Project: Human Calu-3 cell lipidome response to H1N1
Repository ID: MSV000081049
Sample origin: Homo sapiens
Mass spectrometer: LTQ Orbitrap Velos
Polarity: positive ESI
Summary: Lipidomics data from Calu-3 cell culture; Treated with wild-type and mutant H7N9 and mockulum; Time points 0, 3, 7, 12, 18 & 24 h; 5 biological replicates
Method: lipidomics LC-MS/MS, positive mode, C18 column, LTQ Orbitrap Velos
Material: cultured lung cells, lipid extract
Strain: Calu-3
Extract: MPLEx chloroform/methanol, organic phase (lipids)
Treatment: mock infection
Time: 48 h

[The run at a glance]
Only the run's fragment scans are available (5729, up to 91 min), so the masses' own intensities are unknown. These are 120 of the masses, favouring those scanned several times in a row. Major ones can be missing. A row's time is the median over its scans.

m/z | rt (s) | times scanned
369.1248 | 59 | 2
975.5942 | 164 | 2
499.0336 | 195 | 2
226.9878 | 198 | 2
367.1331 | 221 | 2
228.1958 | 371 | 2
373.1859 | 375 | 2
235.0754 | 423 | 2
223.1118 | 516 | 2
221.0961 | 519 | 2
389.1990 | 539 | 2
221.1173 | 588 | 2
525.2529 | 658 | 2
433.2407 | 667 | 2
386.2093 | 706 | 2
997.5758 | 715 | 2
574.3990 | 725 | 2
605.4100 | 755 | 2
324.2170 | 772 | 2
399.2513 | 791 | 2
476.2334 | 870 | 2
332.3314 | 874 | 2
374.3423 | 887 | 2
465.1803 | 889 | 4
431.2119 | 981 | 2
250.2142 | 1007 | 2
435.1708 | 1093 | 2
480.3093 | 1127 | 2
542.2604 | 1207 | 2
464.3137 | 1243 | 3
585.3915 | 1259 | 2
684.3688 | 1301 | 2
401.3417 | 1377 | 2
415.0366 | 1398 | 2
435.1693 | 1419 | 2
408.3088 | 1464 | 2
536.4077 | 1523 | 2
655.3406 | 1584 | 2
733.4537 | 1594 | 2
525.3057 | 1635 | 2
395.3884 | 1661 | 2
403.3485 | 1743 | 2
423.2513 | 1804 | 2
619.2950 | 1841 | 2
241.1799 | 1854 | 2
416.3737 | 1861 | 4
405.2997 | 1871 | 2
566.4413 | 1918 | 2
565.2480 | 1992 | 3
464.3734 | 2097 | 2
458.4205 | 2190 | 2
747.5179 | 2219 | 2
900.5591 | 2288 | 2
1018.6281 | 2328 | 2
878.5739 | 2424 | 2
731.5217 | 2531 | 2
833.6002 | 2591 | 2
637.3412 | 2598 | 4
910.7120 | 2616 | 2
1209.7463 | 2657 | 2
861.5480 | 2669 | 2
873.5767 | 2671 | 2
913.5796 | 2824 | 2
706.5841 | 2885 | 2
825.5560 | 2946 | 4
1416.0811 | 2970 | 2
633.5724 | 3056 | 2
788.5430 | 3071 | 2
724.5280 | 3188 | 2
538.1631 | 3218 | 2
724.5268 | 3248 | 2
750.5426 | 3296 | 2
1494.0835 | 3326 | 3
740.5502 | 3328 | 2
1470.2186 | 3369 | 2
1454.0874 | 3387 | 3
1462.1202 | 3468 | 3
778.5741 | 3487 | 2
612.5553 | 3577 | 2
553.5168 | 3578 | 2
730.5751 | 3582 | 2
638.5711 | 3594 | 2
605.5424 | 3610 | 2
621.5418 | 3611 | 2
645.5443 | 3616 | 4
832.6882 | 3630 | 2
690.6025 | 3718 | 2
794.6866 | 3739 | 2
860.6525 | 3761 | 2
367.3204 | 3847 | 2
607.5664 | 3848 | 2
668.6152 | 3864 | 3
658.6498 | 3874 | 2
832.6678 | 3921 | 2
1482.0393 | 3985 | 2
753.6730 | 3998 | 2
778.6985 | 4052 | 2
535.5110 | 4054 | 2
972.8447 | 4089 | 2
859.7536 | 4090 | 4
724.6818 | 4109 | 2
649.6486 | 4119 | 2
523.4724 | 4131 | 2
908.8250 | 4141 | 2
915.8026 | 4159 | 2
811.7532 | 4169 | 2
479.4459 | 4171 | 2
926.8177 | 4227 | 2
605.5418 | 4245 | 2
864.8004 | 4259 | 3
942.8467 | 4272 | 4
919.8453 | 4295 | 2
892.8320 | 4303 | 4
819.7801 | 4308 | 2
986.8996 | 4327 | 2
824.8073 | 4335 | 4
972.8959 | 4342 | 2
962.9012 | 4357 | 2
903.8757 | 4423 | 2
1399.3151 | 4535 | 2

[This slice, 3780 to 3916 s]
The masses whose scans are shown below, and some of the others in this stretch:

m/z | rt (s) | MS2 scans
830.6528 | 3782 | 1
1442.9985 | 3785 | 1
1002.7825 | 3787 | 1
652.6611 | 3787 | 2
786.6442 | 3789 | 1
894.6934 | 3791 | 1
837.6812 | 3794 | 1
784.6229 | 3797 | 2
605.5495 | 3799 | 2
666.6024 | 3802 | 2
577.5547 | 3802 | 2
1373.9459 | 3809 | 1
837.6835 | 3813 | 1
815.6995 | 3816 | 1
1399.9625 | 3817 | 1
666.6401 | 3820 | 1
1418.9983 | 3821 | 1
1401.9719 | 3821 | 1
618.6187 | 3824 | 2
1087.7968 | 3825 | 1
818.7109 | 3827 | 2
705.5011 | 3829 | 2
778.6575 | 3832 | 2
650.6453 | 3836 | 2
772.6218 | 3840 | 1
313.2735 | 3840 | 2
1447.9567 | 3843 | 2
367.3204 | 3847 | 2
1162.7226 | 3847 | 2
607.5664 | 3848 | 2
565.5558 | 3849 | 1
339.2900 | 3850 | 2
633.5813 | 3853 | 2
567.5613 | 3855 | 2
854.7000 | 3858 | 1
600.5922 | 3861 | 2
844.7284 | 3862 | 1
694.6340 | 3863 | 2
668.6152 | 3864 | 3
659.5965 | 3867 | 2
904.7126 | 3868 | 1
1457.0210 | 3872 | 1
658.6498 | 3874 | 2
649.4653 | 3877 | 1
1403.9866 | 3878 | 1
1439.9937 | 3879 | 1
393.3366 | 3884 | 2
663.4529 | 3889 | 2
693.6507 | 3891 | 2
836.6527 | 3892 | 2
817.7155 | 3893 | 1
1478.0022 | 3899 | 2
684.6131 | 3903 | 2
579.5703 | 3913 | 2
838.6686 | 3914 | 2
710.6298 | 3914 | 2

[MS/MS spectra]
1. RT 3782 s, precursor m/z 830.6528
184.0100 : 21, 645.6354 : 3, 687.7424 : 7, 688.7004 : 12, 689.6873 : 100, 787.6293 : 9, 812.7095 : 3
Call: Ion formula probably C47H91NO8P+. The selected precursor is its M+2 isotope peak.

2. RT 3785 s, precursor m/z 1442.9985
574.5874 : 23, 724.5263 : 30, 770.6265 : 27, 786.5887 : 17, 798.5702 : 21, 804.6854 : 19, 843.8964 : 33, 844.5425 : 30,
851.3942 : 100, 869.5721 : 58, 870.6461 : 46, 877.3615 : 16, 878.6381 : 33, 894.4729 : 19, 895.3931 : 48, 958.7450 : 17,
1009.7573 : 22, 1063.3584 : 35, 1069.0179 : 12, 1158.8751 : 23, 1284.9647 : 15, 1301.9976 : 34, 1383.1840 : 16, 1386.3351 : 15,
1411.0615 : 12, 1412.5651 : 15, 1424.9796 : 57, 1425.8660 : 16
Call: Ion formula probably C79H144NO17P2+. The selected precursor is its M+2 isotope peak.

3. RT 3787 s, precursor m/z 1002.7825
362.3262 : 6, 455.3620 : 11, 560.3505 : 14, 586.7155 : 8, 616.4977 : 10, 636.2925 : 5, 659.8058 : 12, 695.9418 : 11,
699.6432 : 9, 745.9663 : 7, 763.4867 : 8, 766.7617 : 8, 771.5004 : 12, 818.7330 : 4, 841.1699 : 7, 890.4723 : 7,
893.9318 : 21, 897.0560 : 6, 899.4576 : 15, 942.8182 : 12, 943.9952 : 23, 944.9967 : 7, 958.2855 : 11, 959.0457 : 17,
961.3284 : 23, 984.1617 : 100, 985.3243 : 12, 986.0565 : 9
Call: Ion formula probably C56H108NO13+. This scan alone may not settle the call.

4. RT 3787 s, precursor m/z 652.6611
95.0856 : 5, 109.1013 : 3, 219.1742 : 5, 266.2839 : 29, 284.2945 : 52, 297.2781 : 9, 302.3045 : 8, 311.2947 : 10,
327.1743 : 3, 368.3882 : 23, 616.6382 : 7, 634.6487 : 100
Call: Ion C42H86NO3+, likely [M+H]+ of C42H85NO3; structure open. Confidence 0.97.
Peak formulas, by exact mass: 95.0856 = C7H11+ | 219.1742 = C15H23O+ | 266.2839 = C18H36N+ | 284.2945 = C18H38NO+ | 297.2781 = C19H37O2+ | 302.3045 = C18H40NO2+ | 311.2947 = C20H39O2+ | 368.3882 = C24H50NO+ | 616.6382 = C42H82NO+ loss of 2 H2O | 634.6487 = C42H84NO2+ loss of H2O

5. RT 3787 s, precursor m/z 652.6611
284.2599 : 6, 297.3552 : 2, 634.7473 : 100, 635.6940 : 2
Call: Ion formula probably C42H86NO3+. Much of the strong signal is not assigned to this ion.

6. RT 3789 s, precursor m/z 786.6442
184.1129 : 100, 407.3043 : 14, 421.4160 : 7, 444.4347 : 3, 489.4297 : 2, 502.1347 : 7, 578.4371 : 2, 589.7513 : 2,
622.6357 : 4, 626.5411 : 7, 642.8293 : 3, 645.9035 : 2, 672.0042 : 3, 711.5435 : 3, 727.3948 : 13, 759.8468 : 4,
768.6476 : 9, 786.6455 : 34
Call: Ion formula probably C44H89N3O6P+. This scan alone may not settle the call. Confidence 0.52.
Peak formulas, by exact mass: 184.1129 = C13H14N+ | 421.4160 = C27H53N2O+ | 786.6455 = C44H89N3O6P+ (precursor)

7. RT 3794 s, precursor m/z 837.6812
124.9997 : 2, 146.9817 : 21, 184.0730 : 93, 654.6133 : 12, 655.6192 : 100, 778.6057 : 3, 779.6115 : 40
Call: Ion formula C47H95N2NaO6P+; adduct and structure open. Confidence 0.96.
Peak formulas, by exact mass: 146.9817 = C2H5NaO4P+ | 654.6133 = C42H81NNaO2+

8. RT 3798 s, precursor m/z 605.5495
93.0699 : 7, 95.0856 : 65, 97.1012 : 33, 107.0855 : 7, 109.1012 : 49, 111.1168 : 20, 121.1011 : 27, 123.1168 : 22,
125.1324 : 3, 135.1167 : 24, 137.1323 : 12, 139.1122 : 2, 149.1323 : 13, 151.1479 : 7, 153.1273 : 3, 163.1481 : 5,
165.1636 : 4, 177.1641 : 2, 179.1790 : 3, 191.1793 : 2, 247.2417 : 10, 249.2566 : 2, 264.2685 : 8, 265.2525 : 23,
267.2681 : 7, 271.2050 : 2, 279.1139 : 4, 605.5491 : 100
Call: Ion C39H73O4+, likely [M+H-H2O]+ of C39H74O5; structure open. Confidence 0.95.
Peak formulas, by exact mass: 93.0699 = C7H9+ | 95.0856 = C7H11+ | 97.1012 = C7H13+ | 107.0855 = C8H11+ | 109.1012 = C8H13+ | 111.1168 = C8H15+ | 121.1011 = C9H13+ | 123.1168 = C9H15+ | 125.1324 = C9H17+ | 135.1167 = C10H15+ | 137.1323 = C10H17+ | 149.1323 = C11H17+ | 151.1479 = C11H19+ | 153.1273 = C10H17O+ | 163.1481 = C12H19+ | 165.1636 = C12H21+ | 247.2417 = C18H31+ | 265.2525 = C18H33O+ | 267.2681 = C18H35O+ | 605.5491 = C39H73O4+ (precursor)

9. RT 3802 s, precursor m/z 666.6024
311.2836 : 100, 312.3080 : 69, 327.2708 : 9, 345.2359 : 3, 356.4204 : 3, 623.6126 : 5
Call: Ion formula probably C41H80NO5+.

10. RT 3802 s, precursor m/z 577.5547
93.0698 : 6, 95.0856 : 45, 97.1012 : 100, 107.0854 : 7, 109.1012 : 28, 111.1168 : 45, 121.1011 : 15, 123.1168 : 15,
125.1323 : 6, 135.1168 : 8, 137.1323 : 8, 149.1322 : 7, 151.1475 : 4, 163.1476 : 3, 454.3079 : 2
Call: Ranked ion formulas (unconfirmed): C38H73O3+, score 0.85. Assuming C38H73O3+: peaks explained: 149.1322 C11H17+, 137.1323 C10H17+, 135.1168 C10H15+, 125.1323 C9H17+, 123.1168 C9H15+, 121.1011 C9H13+, 111.1168 C8H15+, 109.1012 C8H13+, 107.0854 C8H11+, 97.1012 C7H13+, 95.0856 C7H11+, 93.0698 C7H9+. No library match.

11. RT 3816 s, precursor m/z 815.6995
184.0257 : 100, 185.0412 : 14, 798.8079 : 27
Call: Ion formula probably C47H96N2O6P+. This scan alone may not settle the call.

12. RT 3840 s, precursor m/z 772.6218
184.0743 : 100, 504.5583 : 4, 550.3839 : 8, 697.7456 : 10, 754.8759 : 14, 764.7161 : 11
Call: [M+H]+ of PC O-36:2, C44H86NO7P (rule-based lipid annotation).
Peak formulas, by exact mass: 184.0743 = C5H15NO4P+

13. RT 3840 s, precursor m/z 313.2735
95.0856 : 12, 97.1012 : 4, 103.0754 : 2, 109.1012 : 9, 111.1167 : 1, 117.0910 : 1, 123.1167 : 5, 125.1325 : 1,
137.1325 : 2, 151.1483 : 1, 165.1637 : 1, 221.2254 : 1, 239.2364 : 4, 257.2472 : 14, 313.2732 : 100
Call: Ion formula C19H37O3+; adduct and structure open. Confidence 1.00.
Peak formulas, by exact mass: 95.0856 = C7H11+ | 97.1012 = C7H13+ | 103.0754 = C5H11O2+ | 109.1012 = C8H13+ | 111.1167 = C8H15+ | 117.0910 = C6H13O2+ | 123.1167 = C9H15+ | 125.1325 = C9H17+ | 137.1325 = C10H17+ | 151.1483 = C11H19+ | 221.2254 = C16H29+ loss of C3H8O3 | 239.2364 = C16H31O+ loss of C3H6O2 | 257.2472 = C16H33O2+ loss of C3H4O | 313.2732 = C19H37O3+ (precursor)

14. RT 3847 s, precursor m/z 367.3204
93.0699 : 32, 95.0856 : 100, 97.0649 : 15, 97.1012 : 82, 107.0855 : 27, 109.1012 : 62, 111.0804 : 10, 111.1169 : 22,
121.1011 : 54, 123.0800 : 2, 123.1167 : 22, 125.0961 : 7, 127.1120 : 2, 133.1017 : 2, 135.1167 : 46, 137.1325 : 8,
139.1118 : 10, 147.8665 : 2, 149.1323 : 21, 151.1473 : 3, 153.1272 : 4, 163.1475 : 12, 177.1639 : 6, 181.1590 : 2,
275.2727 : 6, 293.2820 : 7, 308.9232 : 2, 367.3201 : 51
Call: Lipid MG 20:1 (C23H44O4, [M+H-H2O]+); chains and positions are not fixed. Confidence 0.95.
Peak formulas, by exact mass: 93.0699 = C7H9+ | 95.0856 = C7H11+ | 97.0649 = C6H9O+ | 97.1012 = C7H13+ | 107.0855 = C8H11+ | 109.1012 = C8H13+ | 111.0804 = C7H11O+ | 111.1169 = C8H15+ | 121.1011 = C9H13+ | 123.1167 = C9H15+ | 125.0961 = C8H13O+ | 135.1167 = C10H15+ | 137.1325 = C10H17+ | 139.1118 = C9H15O+ | 149.1323 = C11H17+ | 163.1475 = C12H19+ | 177.1639 = C13H21+ | 275.2727 = C20H35+ loss of C3H8O3 | 367.3201 = C23H43O3+ (precursor)

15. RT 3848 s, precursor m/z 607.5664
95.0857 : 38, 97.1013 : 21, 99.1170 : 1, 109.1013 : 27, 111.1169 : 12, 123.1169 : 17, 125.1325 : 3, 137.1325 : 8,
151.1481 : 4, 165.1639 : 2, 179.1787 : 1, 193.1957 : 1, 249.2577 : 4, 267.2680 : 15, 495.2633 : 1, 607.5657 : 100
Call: Ion formula C39H75O4+; adduct and structure open. Confidence 1.00.
Peak formulas, by exact mass: 95.0857 = C7H11+ | 97.1013 = C7H13+ | 109.1013 = C8H13+ | 111.1169 = C8H15+ | 123.1169 = C9H15+ | 125.1325 = C9H17+ | 137.1325 = C10H17+ | 151.1481 = C11H19+ | 165.1639 = C12H21+ | 249.2577 = C18H33+ | 267.2680 = C18H35O+ | 607.5657 = C39H75O4+ (precursor)

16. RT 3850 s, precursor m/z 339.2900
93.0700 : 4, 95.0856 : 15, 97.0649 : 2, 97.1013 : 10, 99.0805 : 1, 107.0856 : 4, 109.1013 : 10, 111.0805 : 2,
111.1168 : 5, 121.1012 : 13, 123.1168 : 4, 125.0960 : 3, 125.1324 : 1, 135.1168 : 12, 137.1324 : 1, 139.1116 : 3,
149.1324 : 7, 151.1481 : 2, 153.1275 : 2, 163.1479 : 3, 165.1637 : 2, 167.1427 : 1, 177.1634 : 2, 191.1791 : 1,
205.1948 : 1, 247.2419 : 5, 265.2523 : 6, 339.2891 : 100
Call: MG 18:1, C21H40O4, [M+H-H2O]+ (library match). Double-bond position and branching are not determined.
Peak formulas, by exact mass: 93.0700 = C7H9+ | 95.0856 = C7H11+ | 97.0649 = C6H9O+ | 97.1013 = C7H13+ | 99.0805 = C6H11O+ | 107.0856 = C8H11+ | 109.1013 = C8H13+ | 111.0805 = C7H11O+ | 111.1168 = C8H15+ | 121.1012 = C9H13+ | 123.1168 = C9H15+ | 125.0960 = C8H13O+ | 125.1324 = C9H17+ | 135.1168 = C10H15+ | 137.1324 = C10H17+ | 139.1116 = C9H15O+ | 149.1324 = C11H17+ | 151.1481 = C11H19+ | 153.1275 = C10H17O+ | 163.1479 = C12H19+ | 165.1637 = C12H21+ | 167.1427 = C11H19O+ | 177.1634 = C13H21+ | 191.1791 = C14H23+ | 247.2419 = C18H31+ loss of C3H8O3 | 265.2523 = C18H33O+ loss of C3H6O2 | 339.2891 = C21H39O3+ (precursor)

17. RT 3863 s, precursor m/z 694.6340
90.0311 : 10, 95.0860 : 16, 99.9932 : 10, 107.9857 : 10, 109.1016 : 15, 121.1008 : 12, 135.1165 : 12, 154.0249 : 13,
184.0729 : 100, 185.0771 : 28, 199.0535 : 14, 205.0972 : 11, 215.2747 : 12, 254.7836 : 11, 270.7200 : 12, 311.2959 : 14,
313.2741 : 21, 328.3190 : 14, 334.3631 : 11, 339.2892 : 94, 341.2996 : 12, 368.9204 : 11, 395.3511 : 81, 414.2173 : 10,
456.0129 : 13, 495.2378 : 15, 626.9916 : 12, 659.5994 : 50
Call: Lipid: DG 18:1_22:1 (C43H80O5, [M+NH4]+). Double-bond positions are not determined.
Peak formulas, by exact mass: 95.0860 = C7H11+ | 109.1016 = C8H13+ | 121.1008 = C9H13+ | 135.1165 = C10H15+ | 311.2959 = C20H39O2+ | 313.2741 = C19H37O3+ | 339.2892 = C21H39O3+ | 395.3511 = C25H47O3+ | 659.5994 = C43H79O4+ loss of H2O + NH3

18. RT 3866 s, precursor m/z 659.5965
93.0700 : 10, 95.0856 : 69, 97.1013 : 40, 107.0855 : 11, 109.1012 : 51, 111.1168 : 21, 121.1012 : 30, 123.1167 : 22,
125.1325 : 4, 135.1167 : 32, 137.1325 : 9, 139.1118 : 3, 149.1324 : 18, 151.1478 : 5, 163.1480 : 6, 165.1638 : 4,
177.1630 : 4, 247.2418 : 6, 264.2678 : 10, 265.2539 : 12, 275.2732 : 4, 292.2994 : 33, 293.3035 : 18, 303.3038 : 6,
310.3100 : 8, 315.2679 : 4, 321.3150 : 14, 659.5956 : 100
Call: Ion formula probably C43H79O4+.
Peak formulas, by exact mass: 93.0700 = C7H9+ | 95.0856 = C7H11+ | 97.1013 = C7H13+ | 107.0855 = C8H11+ | 109.1012 = C8H13+ | 111.1168 = C8H15+ | 121.1012 = C9H13+ | 123.1167 = C9H15+ | 125.1325 = C9H17+ | 135.1167 = C10H15+ | 137.1325 = C10H17+ | 139.1118 = C9H15O+ | 149.1324 = C11H17+ | 151.1478 = C11H19+ | 163.1480 = C12H19+ | 165.1638 = C12H21+ | 177.1630 = C13H21+ | 247.2418 = C18H31+ | 275.2732 = C20H35+ | 303.3038 = C22H39+ | 315.2679 = C22H35O+ | 321.3150 = C22H41O+ | 659.5956 = C43H79O4+ (precursor)

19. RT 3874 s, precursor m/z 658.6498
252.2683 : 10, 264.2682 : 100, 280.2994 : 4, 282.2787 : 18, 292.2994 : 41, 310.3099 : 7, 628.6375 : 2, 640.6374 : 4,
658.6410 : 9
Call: Lipid: Cer 44:2;O2 (C44H85NO3, [M+H-H2O]+). Sum composition; the individual chains are not resolved.
Peak formulas, by exact mass: 252.2683 = C17H34N+ | 264.2682 = C18H34N+ | 280.2994 = C19H38N+ | 282.2787 = C18H36NO+ | 292.2994 = C20H38N+ | 310.3099 = C20H40NO+ | 640.6374 = C44H82NO+ loss of H2O

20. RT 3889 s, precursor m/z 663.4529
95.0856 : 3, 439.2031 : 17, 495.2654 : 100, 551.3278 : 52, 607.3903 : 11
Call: C42H63O4P, seen as [M+H]+. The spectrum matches Tris(2,4-di-tert-butylphenyl)phosphate, CC(C)(C)c1ccc(OP(=O)(Oc2ccc(C(C)(C)C)cc2C(C)(C)C)Oc2ccc(C(C)(C)C)cc2C(C)(C)C)c(C(C)(C)C)c1 (MSI level 2).
Peak formulas, by exact mass: 439.2031 = C26H32O4P+ | 495.2654 = C30H40O4P+ | 551.3278 = C34H48O4P+ | 607.3903 = C38H56O4P+ loss of C4H8

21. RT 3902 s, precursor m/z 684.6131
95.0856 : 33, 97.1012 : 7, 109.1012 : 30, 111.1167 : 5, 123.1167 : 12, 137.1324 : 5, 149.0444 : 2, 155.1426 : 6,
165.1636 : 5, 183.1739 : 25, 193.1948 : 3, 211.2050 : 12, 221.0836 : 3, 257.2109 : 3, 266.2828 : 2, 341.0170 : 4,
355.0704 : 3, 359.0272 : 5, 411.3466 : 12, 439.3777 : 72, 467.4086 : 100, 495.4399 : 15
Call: Lipid: TG 38:0 (C41H78O6, [M+NH4]+).
Peak formulas, by exact mass: 95.0856 = C7H11+ | 97.1012 = C7H13+ | 109.1012 = C8H13+ | 111.1167 = C8H15+ | 123.1167 = C9H15+ | 137.1324 = C10H17+ | 155.1426 = C10H19O+ | 165.1636 = C12H21+ | 183.1739 = C12H23O+ | 211.2050 = C14H27O+ | 411.3466 = C25H47O4+ | 439.3777 = C27H51O4+ | 467.4086 = C29H55O4+ | 495.4399 = C31H59O4+

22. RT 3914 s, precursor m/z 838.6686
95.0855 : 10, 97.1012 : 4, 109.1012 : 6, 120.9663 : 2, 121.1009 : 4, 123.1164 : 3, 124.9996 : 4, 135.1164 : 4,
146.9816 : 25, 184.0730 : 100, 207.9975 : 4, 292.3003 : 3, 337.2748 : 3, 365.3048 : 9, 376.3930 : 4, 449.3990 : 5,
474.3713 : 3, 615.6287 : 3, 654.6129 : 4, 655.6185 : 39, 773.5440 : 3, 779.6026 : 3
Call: By mass alone: 109.1012 C8H13+, 95.0855 C7H11+. No confident formula. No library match.

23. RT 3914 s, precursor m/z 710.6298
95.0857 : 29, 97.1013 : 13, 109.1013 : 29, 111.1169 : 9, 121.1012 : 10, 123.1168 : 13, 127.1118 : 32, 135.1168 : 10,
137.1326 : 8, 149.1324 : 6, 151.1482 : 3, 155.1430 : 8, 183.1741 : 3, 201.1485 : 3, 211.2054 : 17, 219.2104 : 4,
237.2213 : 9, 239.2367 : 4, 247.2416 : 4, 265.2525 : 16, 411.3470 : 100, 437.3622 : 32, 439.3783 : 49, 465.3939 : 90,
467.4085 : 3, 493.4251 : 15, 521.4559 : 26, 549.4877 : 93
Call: Level 3: TG 40:1 | C43H80O6 | [M+NH4]+.
Peak formulas, by exact mass: 95.0857 = C7H11+ | 97.1013 = C7H13+ | 109.1013 = C8H13+ | 111.1169 = C8H15+ | 121.1012 = C9H13+ | 123.1168 = C9H15+ | 127.1118 = C8H15O+ | 135.1168 = C10H15+ | 137.1326 = C10H17+ | 149.1324 = C11H17+ | 155.1430 = C10H19O+ | 211.2054 = C14H27O+ | 237.2213 = C16H29O+ | 239.2367 = C16H31O+ | 247.2416 = C18H31+ | 265.2525 = C18H33O+ | 411.3470 = C25H47O4+ | 437.3622 = C27H49O4+ | 439.3783 = C27H51O4+ | 465.3939 = C29H53O4+ | 493.4251 = C31H57O4+ | 521.4559 = C33H61O4+ | 549.4877 = C35H65O4+

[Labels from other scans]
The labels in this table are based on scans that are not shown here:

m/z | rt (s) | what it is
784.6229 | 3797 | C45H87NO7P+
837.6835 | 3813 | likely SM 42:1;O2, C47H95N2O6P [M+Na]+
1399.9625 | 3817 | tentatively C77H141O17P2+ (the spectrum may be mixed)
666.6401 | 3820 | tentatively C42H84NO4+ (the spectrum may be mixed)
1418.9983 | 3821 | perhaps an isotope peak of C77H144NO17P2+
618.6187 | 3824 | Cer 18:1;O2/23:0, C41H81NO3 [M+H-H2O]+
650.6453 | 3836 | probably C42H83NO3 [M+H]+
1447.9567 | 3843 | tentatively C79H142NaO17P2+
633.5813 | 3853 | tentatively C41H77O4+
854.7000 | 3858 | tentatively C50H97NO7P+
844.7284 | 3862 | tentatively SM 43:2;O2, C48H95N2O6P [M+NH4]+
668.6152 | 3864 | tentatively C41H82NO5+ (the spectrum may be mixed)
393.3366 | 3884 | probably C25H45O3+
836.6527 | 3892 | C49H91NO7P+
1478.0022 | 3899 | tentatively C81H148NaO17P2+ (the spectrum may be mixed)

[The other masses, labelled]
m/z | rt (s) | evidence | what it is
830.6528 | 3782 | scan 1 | perhaps an isotope peak of C47H91NO8P+
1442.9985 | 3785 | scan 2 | perhaps an isotope peak of C79H144NO17P2+
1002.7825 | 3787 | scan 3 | tentatively C56H108NO13+
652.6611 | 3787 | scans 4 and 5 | probably C42H85NO3 [M+H]+
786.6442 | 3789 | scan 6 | tentatively C44H89N3O6P+
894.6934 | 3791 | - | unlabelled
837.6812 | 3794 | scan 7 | C47H95N2NaO6P+
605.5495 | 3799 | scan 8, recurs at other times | probably C39H74O5 [M+H-H2O]+ (perhaps background, or a peak's tail)
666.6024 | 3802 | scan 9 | tentatively C41H80NO5+
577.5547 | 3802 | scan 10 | unlabelled
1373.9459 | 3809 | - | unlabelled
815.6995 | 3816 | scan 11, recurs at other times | tentatively C47H96N2O6P+ (perhaps background, or a peak's tail)
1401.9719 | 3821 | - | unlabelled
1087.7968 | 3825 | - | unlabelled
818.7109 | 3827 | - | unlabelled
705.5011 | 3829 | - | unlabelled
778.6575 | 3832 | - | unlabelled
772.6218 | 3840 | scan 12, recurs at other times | PC O-36:2, C44H86NO7P [M+H]+ (perhaps background, or a peak's tail)
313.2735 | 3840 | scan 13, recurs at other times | C19H37O3+ (perhaps background, or a peak's tail)
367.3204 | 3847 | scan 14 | MG 20:1, C23H44O4 [M+H-H2O]+
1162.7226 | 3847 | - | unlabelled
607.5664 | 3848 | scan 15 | C39H75O4+
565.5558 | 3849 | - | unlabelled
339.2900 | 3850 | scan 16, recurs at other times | putatively MG 18:1, C21H40O4 [M+H-H2O]+ (perhaps background, or a peak's tail)
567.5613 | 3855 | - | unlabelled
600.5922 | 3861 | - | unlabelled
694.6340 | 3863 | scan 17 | DG 18:1_22:1, C43H80O5 [M+NH4]+
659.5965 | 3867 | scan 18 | tentatively C43H79O4+
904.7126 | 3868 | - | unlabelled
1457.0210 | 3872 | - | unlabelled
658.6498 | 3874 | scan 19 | Cer 44:2;O2, C44H85NO3 [M+H-H2O]+
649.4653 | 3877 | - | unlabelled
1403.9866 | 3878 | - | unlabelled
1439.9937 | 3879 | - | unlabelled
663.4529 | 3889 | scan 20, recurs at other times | putatively Tris(2,4-di-tert-butylphenyl)phosphate, C42H63O4P [M+H]+, usually a lab contaminant (perhaps background, or a peak's tail)
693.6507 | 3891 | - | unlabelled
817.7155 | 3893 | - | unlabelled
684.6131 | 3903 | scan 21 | TG 38:0, C41H78O6 [M+NH4]+
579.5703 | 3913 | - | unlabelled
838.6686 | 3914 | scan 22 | unlabelled
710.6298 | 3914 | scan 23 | TG 40:1, C43H80O6 [M+NH4]+